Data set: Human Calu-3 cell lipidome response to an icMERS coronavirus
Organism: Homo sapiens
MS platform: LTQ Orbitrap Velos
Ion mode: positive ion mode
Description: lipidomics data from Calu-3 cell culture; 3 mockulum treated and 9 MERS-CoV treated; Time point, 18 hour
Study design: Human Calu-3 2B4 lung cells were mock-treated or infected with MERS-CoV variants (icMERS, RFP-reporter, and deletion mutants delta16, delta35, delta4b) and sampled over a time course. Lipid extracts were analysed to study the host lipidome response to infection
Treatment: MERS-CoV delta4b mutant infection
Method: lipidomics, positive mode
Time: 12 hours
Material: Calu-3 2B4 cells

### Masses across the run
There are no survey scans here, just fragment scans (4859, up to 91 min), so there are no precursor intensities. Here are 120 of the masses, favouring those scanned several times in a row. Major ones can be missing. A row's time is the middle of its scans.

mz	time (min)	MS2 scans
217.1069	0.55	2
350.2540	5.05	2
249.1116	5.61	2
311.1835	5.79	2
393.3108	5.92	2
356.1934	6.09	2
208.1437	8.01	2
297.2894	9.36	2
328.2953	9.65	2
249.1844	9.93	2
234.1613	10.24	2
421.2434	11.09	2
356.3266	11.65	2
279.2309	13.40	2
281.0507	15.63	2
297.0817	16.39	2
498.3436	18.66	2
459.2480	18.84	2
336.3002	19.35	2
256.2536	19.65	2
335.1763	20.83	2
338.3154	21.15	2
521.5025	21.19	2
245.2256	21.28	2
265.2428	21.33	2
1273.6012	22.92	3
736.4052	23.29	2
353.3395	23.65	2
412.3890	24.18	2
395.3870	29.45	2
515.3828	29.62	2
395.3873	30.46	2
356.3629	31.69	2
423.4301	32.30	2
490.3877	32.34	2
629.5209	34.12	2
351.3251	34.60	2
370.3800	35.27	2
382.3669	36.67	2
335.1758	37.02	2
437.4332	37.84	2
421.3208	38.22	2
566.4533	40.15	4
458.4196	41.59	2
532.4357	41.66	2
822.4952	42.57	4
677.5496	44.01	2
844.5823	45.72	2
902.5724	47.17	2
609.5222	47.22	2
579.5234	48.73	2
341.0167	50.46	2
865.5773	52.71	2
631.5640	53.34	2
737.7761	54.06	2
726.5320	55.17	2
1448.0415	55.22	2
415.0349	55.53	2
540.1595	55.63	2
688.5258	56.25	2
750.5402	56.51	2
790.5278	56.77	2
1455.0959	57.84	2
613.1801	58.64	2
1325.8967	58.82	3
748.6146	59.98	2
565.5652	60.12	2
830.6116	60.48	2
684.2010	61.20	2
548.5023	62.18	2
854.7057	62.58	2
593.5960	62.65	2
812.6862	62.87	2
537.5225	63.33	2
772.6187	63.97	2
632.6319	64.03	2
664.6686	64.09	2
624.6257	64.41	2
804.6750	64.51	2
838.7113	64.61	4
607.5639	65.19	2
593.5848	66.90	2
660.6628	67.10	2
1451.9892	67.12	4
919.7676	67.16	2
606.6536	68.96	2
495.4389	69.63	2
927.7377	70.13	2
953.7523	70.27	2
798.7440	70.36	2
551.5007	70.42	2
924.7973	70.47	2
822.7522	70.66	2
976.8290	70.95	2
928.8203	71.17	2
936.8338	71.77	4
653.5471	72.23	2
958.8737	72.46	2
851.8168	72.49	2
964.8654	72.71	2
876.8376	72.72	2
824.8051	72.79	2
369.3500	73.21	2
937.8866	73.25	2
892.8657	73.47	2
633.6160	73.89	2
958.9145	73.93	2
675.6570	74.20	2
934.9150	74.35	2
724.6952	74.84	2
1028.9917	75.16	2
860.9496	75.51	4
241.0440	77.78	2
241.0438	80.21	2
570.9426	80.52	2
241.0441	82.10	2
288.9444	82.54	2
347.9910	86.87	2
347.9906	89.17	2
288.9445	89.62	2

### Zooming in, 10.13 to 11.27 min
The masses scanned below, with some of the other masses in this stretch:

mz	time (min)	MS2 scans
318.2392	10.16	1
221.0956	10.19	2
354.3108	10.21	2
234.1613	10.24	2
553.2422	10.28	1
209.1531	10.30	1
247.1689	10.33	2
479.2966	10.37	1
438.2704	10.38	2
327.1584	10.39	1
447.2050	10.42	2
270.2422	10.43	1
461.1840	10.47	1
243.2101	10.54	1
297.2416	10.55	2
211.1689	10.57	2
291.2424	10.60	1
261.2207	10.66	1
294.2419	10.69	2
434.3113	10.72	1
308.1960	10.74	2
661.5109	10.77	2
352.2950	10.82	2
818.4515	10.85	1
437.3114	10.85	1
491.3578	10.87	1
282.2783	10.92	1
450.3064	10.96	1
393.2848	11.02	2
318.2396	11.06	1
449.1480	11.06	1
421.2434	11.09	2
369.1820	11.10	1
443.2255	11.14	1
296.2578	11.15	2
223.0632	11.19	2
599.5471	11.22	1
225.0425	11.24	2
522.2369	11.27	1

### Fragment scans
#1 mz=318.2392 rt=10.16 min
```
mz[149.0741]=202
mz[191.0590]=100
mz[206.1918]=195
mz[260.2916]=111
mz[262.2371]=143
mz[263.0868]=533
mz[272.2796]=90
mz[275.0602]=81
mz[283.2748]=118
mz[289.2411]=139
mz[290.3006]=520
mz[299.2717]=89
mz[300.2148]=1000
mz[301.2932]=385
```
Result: Composition C18H33NNaO2+; not identified further. This ion alone may not settle the call. Some main peaks are unassigned, so the spectrum may be mixed.

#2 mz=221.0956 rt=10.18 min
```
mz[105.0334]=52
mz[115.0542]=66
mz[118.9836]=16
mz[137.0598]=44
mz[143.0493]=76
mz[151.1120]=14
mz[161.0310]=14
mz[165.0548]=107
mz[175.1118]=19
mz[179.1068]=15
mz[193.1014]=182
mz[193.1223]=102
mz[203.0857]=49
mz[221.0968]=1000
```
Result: Ion C16H13O+, likely [M+H]+ of C16H12O; structure open. A better scan would help confirm this.
Structure candidates for C16H12O [M+H]+, most likely first:
  2,5-diphenylfuran, c1ccc(-c2ccc(-c3ccccc3)o2)cc1 (42%)
  something else (58%)
Peak assignments:
  221.0968 = precursor
  203.0857 = C16H11+ (H2O lost)
  193.1014 = C15H13+ (CO lost)
  143.0493 = C10H7O+ (C6H6 lost)
  115.0542 = C9H7+ (C7H6O lost)
  105.0334 = C7H5O+ (C9H8 lost)

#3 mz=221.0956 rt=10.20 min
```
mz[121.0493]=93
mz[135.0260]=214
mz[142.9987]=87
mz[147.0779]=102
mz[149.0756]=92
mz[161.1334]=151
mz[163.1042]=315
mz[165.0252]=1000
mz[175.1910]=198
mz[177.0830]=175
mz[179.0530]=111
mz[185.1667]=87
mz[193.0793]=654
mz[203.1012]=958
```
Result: Composition C16H13O+; not identified further. A better scan would help confirm this. Some main peaks are unassigned, so the spectrum may be mixed.

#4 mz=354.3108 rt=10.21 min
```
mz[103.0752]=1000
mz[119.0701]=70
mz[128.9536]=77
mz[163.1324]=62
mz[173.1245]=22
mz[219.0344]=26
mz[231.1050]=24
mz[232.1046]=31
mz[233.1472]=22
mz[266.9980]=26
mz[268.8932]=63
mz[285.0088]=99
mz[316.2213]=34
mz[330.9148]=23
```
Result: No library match. Formula candidates: C20H40N3O2+ 0.09. Small ions: 119.0701 C5H11O3+, 103.0752 C5H11O2+.

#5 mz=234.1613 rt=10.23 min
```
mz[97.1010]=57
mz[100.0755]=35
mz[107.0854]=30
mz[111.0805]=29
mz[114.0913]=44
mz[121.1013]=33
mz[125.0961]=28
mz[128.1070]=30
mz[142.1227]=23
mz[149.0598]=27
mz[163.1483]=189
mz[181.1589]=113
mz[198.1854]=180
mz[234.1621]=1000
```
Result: Tentative composition C12H25ClNO+.
Peak assignments:
  234.1621 = precursor
  198.1854 = C12H24NO+ (HCl lost)
  142.1227 = C8H16NO+ (C4H9Cl lost)
  128.1070 = C7H14NO+ (C5H11Cl lost)
  125.0961 = C8H13O+
  121.1013 = C9H13+
  114.0913 = C6H12NO+ (C6H13Cl lost)
  111.0805 = C7H11O+
  107.0854 = C8H11+
  100.0755 = C5H10NO+ (C7H15Cl lost)
  97.1010 = C7H13+ (C5H12ClNO lost)

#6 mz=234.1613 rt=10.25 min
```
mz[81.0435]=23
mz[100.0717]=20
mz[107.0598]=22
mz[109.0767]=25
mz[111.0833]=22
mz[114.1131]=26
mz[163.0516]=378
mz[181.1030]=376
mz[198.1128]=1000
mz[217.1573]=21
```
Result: Tentative composition C12H25ClNO+. A better scan would help confirm this. Some main peaks are unassigned, so the spectrum may be mixed.

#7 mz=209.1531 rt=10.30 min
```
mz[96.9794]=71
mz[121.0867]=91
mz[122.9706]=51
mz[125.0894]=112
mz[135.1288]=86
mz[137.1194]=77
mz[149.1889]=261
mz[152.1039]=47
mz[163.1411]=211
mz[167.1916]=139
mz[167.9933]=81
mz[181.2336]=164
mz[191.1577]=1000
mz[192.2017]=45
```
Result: Composition C13H21O2+; not identified further. A better scan would help confirm this. Some main peaks are unassigned, so the spectrum may be mixed.

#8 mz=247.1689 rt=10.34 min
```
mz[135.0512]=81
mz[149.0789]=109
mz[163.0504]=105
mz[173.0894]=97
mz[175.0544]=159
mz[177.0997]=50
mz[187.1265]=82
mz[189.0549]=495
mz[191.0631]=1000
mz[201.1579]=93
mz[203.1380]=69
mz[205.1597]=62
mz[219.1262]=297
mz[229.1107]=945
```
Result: Composition C16H23O2+; not identified further. A better scan would help confirm this. Some main peaks are unassigned, so the spectrum may be mixed.

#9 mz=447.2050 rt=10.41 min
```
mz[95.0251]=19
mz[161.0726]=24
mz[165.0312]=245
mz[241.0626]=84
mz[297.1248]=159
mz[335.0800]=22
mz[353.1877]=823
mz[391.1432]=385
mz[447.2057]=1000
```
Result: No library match. Formula candidates: C21H37O6P2+ 0.28. Neutral losses: C4H8 to 391.1432.

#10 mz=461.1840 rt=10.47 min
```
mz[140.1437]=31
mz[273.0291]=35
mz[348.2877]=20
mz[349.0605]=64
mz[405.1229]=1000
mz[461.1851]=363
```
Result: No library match. Formula candidates: C30H25N2O3+ 0.37. Neutral losses: C4H8 to 405.1229.

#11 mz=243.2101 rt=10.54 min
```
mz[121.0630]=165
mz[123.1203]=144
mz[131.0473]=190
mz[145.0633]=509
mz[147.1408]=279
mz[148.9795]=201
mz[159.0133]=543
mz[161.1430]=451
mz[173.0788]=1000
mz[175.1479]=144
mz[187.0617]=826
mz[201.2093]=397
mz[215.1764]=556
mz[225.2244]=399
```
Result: Composition C18H27+; not identified further. A better scan would help confirm this. Some main peaks are unassigned, so the spectrum may be mixed.

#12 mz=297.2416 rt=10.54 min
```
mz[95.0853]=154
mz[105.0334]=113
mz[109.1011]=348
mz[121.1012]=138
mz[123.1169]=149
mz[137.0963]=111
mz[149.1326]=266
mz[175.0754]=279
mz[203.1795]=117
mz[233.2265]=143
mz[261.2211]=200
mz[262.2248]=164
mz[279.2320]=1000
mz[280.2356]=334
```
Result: Ion C18H33O3+, likely [M+H]+ of C18H32O3; structure open.
Peak assignments:
  279.2320 = C18H31O2+ (H2O lost)
  261.2211 = C18H29O+ (2 H2O lost)
  233.2265 = C17H29+ (CH2O2 + H2O lost)
  203.1795 = C15H23+
  149.1326 = C11H17+ (C7H16O3 lost)
  137.0963 = C9H13O+ (C9H20O2 lost)
  123.1169 = C9H15+ (C9H18O3 lost)
  121.1012 = C9H13+ (C9H20O3 lost)
  109.1011 = C8H13+ (C10H20O3 lost)
  105.0334 = C7H5O+
  95.0853 = C7H11+

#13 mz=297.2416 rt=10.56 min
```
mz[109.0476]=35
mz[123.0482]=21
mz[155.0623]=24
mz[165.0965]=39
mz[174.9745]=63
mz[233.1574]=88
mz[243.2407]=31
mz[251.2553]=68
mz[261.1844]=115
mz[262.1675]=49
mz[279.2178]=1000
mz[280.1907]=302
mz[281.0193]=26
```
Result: Composition C18H33O3+; not identified further. A better scan would help confirm this. Some main peaks are unassigned, so the spectrum may be mixed.

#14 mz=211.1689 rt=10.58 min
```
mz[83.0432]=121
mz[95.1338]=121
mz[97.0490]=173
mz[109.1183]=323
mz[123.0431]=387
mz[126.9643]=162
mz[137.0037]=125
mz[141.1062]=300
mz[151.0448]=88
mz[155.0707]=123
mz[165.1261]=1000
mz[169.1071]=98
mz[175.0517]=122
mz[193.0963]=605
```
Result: Tentative composition C13H23O2+. A better scan would help confirm this. Some main peaks are unassigned, so the spectrum may be mixed.

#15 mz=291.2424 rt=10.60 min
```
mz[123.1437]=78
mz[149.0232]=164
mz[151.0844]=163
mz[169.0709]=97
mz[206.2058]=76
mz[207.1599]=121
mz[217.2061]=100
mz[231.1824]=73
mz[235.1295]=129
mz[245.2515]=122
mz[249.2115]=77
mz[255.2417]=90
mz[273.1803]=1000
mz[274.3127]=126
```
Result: Tentative composition C18H31N2O+. A better scan would help confirm this. Some main peaks are unassigned, so the spectrum may be mixed.

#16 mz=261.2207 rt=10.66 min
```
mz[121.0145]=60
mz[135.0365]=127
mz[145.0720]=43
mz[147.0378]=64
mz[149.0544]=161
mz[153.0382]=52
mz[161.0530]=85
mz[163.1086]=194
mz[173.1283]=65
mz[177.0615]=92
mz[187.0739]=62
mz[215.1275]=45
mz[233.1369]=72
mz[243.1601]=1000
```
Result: Tentative composition C18H29O+. A better scan would help confirm this. Some main peaks are unassigned, so the spectrum may be mixed.

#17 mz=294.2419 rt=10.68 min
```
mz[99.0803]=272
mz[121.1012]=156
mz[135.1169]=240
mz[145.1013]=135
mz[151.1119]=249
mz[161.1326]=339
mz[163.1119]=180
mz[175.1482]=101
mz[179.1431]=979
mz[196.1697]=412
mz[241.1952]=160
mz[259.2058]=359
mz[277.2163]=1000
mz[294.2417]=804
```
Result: Composition C18H32NO2+; not identified further.
Peak assignments:
  294.2417 = precursor
  277.2163 = C18H29O2+ (NH3 lost)
  259.2058 = C18H27O+ (H2O + NH3 lost)
  241.1952 = C18H25+ (2 H2O + NH3 lost)
  196.1697 = C12H22NO+ (C6H10O lost)
  179.1431 = C12H19O+ (C6H13NO lost)
  175.1482 = C13H19+ (C5H13NO2 lost)
  163.1119 = C11H15O+ (C7H17NO lost)
  161.1326 = C12H17+ (C6H15NO2 lost)
  151.1119 = C10H15O+ (C8H17NO lost)
  145.1013 = C11H13+
  135.1169 = C10H15+ (C8H17NO2 lost)
  121.1012 = C9H13+ (C9H19NO2 lost)
  99.0803 = C6H11O+ (C12H21NO lost)

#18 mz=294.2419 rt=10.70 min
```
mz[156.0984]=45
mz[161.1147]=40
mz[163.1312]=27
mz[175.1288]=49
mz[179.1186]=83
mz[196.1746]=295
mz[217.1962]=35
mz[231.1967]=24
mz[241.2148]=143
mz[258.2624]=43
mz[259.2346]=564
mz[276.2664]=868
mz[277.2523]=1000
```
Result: Tentative composition C18H32NO2+. Some main peaks are unassigned, so the spectrum may be mixed.

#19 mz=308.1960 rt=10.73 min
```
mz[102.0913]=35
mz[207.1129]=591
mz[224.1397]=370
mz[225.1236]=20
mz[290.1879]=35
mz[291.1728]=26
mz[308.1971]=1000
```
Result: Ion C16H26N3O3+, likely [M+H]+ of C16H25N3O3; structure open.
Peak assignments:
  308.1971 = precursor
  290.1879 = C16H24N3O2+ (H2O lost)
  224.1397 = C11H18N3O2+ (C5H8O lost)
  207.1129 = C11H15N2O2+ (C5H11NO lost)
  102.0913 = C5H12NO+

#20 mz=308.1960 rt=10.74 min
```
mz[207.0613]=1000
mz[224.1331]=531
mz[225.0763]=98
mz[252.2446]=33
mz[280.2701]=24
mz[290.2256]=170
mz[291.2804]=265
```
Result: Composition C16H26N3O3+; not identified further. A better scan would help confirm this. Some main peaks are unassigned, so the spectrum may be mixed.

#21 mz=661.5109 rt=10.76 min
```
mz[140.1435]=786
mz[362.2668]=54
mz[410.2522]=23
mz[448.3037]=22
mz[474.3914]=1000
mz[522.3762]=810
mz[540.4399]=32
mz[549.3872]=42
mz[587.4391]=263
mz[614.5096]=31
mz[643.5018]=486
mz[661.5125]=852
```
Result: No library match. Formula candidates: C37H70N2NaO6+ 0.11. Neutral losses: H2O to 643.5018. Small ions: 140.1435 C9H18N+.

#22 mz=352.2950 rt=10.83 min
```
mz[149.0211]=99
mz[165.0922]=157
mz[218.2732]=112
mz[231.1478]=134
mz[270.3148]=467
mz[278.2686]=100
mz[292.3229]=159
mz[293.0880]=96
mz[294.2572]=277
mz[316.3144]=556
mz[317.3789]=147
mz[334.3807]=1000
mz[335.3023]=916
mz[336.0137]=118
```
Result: Tentative composition C20H38N3O2+. A better scan would help confirm this. Some main peaks are unassigned, so the spectrum may be mixed.

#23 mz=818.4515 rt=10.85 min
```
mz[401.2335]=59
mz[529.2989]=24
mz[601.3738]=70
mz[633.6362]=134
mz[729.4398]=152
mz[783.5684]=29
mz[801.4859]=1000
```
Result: Tentative composition C40H68NO16+. A better scan would help confirm this. Some main peaks are unassigned, so the spectrum may be mixed.

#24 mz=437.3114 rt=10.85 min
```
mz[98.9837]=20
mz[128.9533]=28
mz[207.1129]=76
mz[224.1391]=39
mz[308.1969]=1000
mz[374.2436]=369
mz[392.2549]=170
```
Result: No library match. Formula candidates: C23H41N4O4+ 0.64. If right, neutral C23H40N4O4, [M+H]+. If C23H41N4O4+: assigned product ions: 392.2549 C21H34N3O4+, 374.2436 C21H32N3O3+, 308.1969 C16H26N3O3+, 207.1129 C11H15N2O2+. Neutral losses: C2H7N to 392.2549.

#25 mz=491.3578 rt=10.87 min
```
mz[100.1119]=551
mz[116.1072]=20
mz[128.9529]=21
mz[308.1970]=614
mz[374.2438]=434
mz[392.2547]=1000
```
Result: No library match. Formula candidates: C27H47N4O4+ 0.33. Small ions: 100.1119 C6H14N+.

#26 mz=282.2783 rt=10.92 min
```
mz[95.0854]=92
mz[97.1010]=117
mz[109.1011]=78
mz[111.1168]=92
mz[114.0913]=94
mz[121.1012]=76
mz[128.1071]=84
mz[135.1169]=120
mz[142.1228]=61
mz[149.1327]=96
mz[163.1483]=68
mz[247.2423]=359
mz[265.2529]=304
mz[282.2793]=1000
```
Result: [M+H]+ of FA 18:1 amide, C18H35NO; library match, given at the level the spectrum supports.
Peak assignments:
  282.2793 = precursor
  265.2529 = C18H33O+ (NH3 lost)
  247.2423 = C18H31+ (H2O + NH3 lost)
  149.1327 = C11H17+
  142.1228 = C8H16NO+ (C10H20 lost)
  135.1169 = C10H15+
  128.1071 = C7H14NO+ (C11H22 lost)
  121.1012 = C9H13+
  114.0913 = C6H12NO+ (C12H24 lost)
  111.1168 = C8H15+ (C10H21NO lost)
  109.1011 = C8H13+ (C10H23NO lost)
  97.1010 = C7H13+ (C11H23NO lost)
  95.0854 = C7H11+ (C11H25NO lost)

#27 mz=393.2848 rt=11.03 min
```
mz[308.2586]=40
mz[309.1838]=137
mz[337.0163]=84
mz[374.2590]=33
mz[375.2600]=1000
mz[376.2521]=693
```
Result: Tentative composition C21H37N4O3+. This ion alone may not settle the call. Some main peaks are unassigned, so the spectrum may be mixed.

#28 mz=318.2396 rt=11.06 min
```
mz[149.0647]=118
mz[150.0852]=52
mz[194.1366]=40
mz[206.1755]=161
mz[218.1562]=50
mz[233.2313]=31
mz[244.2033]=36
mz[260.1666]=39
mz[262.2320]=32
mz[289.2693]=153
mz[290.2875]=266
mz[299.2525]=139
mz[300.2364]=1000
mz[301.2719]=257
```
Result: Composition C18H33NNaO2+; not identified further. This ion alone may not settle the call. Some main peaks are unassigned, so the spectrum may be mixed.

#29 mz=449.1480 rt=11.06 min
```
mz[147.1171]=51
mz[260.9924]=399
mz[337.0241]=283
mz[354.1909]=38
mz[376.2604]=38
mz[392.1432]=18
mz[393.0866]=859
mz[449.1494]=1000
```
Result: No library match. Formula candidates: C20H25N4O6S+ 0.29. Neutral losses: C4H8 to 393.0866. Small ions: 147.1171 C11H15+.

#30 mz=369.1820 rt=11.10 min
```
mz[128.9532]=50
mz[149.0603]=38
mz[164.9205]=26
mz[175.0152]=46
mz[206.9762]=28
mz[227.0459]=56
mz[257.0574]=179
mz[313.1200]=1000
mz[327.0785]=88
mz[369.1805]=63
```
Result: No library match. Formula candidates: C19H30O5P+ 0.53. If right, neutral C19H29O5P, [M+H]+. If C19H30O5P+: fragment formulas: 313.1200 C15H22O5P+, 257.0574 C11H14O5P+, 227.0459 C10H12O4P+, 175.0152 C6H8O4P+. Neutral losses: C4H8 to 313.1200.

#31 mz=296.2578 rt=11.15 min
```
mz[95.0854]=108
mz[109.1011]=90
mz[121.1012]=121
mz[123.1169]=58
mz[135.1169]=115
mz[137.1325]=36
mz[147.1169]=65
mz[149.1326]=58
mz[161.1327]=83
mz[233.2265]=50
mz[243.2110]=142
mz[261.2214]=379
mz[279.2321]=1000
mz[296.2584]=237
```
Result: Composition C18H34NO2+; not identified further.
Peak assignments:
  296.2584 = precursor
  279.2321 = C18H31O2+ (NH3 lost)
  261.2214 = C18H29O+ (H2O + NH3 lost)
  243.2110 = C18H27+ (2 H2O + NH3 lost)
  233.2265 = C17H29+ (CH5NO2 lost)
  161.1327 = C12H17+
  149.1326 = C11H17+ (C7H17NO2 lost)
  147.1169 = C11H15+
  135.1169 = C10H15+ (C8H19NO2 lost)
  123.1169 = C9H15+ (C9H19NO2 lost)
  121.1012 = C9H13+ (C9H21NO2 lost)
  109.1011 = C8H13+ (C10H21NO2 lost)
  95.0854 = C7H11+

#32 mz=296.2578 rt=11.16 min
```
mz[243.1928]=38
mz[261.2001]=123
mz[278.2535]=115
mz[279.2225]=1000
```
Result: Composition C18H34NO2+; not identified further. Some main peaks are unassigned, so the spectrum may be mixed.

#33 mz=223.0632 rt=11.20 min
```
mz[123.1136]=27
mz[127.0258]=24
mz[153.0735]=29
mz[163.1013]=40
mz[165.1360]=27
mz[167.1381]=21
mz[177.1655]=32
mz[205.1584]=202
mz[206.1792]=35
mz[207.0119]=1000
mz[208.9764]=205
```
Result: Likely siloxane background ion. A better scan would help confirm this.

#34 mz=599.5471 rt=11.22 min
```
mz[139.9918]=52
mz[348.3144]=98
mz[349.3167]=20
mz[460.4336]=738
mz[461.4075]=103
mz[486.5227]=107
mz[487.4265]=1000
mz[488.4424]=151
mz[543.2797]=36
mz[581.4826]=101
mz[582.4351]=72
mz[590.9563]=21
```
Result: Tentative composition C35H67N8+. A better scan would help confirm this.

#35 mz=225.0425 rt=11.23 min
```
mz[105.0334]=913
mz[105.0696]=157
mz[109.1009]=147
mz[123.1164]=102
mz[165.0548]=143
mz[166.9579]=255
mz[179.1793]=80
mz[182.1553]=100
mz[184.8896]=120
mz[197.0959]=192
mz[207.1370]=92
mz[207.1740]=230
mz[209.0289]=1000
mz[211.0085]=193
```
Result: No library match. No confident formula. Small ions: 105.0696 C8H9+.

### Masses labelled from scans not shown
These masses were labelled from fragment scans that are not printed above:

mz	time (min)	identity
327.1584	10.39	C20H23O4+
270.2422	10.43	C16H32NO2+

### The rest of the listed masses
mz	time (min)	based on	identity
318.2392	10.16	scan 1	probably C18H33NNaO2+ (the spectrum may be mixed)
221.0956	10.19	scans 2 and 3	probably C16H12O [M+H]+
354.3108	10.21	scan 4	unassigned
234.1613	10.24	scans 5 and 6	tentatively C12H25ClNO+
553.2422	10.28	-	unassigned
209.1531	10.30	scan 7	probably C13H21O2+ (the spectrum may be mixed)
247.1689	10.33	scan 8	probably C16H23O2+ (the spectrum may be mixed)
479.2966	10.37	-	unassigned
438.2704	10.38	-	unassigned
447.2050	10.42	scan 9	unassigned
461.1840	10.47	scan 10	unassigned
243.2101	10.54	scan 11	probably C18H27+ (the spectrum may be mixed)
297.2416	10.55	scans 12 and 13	probably C18H32O3 [M+H]+
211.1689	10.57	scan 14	tentatively C13H23O2+ (the spectrum may be mixed)
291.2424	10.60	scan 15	tentatively C18H31N2O+ (the spectrum may be mixed)
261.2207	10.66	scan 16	tentatively C18H29O+ (the spectrum may be mixed)
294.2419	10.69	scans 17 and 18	C18H32NO2+
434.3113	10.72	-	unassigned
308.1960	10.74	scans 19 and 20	probably C16H25N3O3 [M+H]+
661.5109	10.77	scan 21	unassigned
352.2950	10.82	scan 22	tentatively C20H38N3O2+ (the spectrum may be mixed)
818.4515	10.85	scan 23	tentatively C40H68NO16+ (the spectrum may be mixed)
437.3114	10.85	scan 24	unassigned
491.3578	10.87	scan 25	unassigned
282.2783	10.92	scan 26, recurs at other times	putatively FA 18:1 amide, C18H35NO [M+H]+, usually a lab contaminant (perhaps background, or a peak's tail)
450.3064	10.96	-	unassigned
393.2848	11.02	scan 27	tentatively C21H37N4O3+ (the spectrum may be mixed)
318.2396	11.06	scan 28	probably C18H33NNaO2+ (the spectrum may be mixed)
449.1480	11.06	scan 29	unassigned
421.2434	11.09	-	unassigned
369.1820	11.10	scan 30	unassigned
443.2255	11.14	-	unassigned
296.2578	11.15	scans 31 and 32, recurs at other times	C18H34NO2+ (perhaps background, or a peak's tail)
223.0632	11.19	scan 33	probably a siloxane background ion
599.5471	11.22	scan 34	tentatively C35H67N8+
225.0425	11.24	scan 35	unassigned
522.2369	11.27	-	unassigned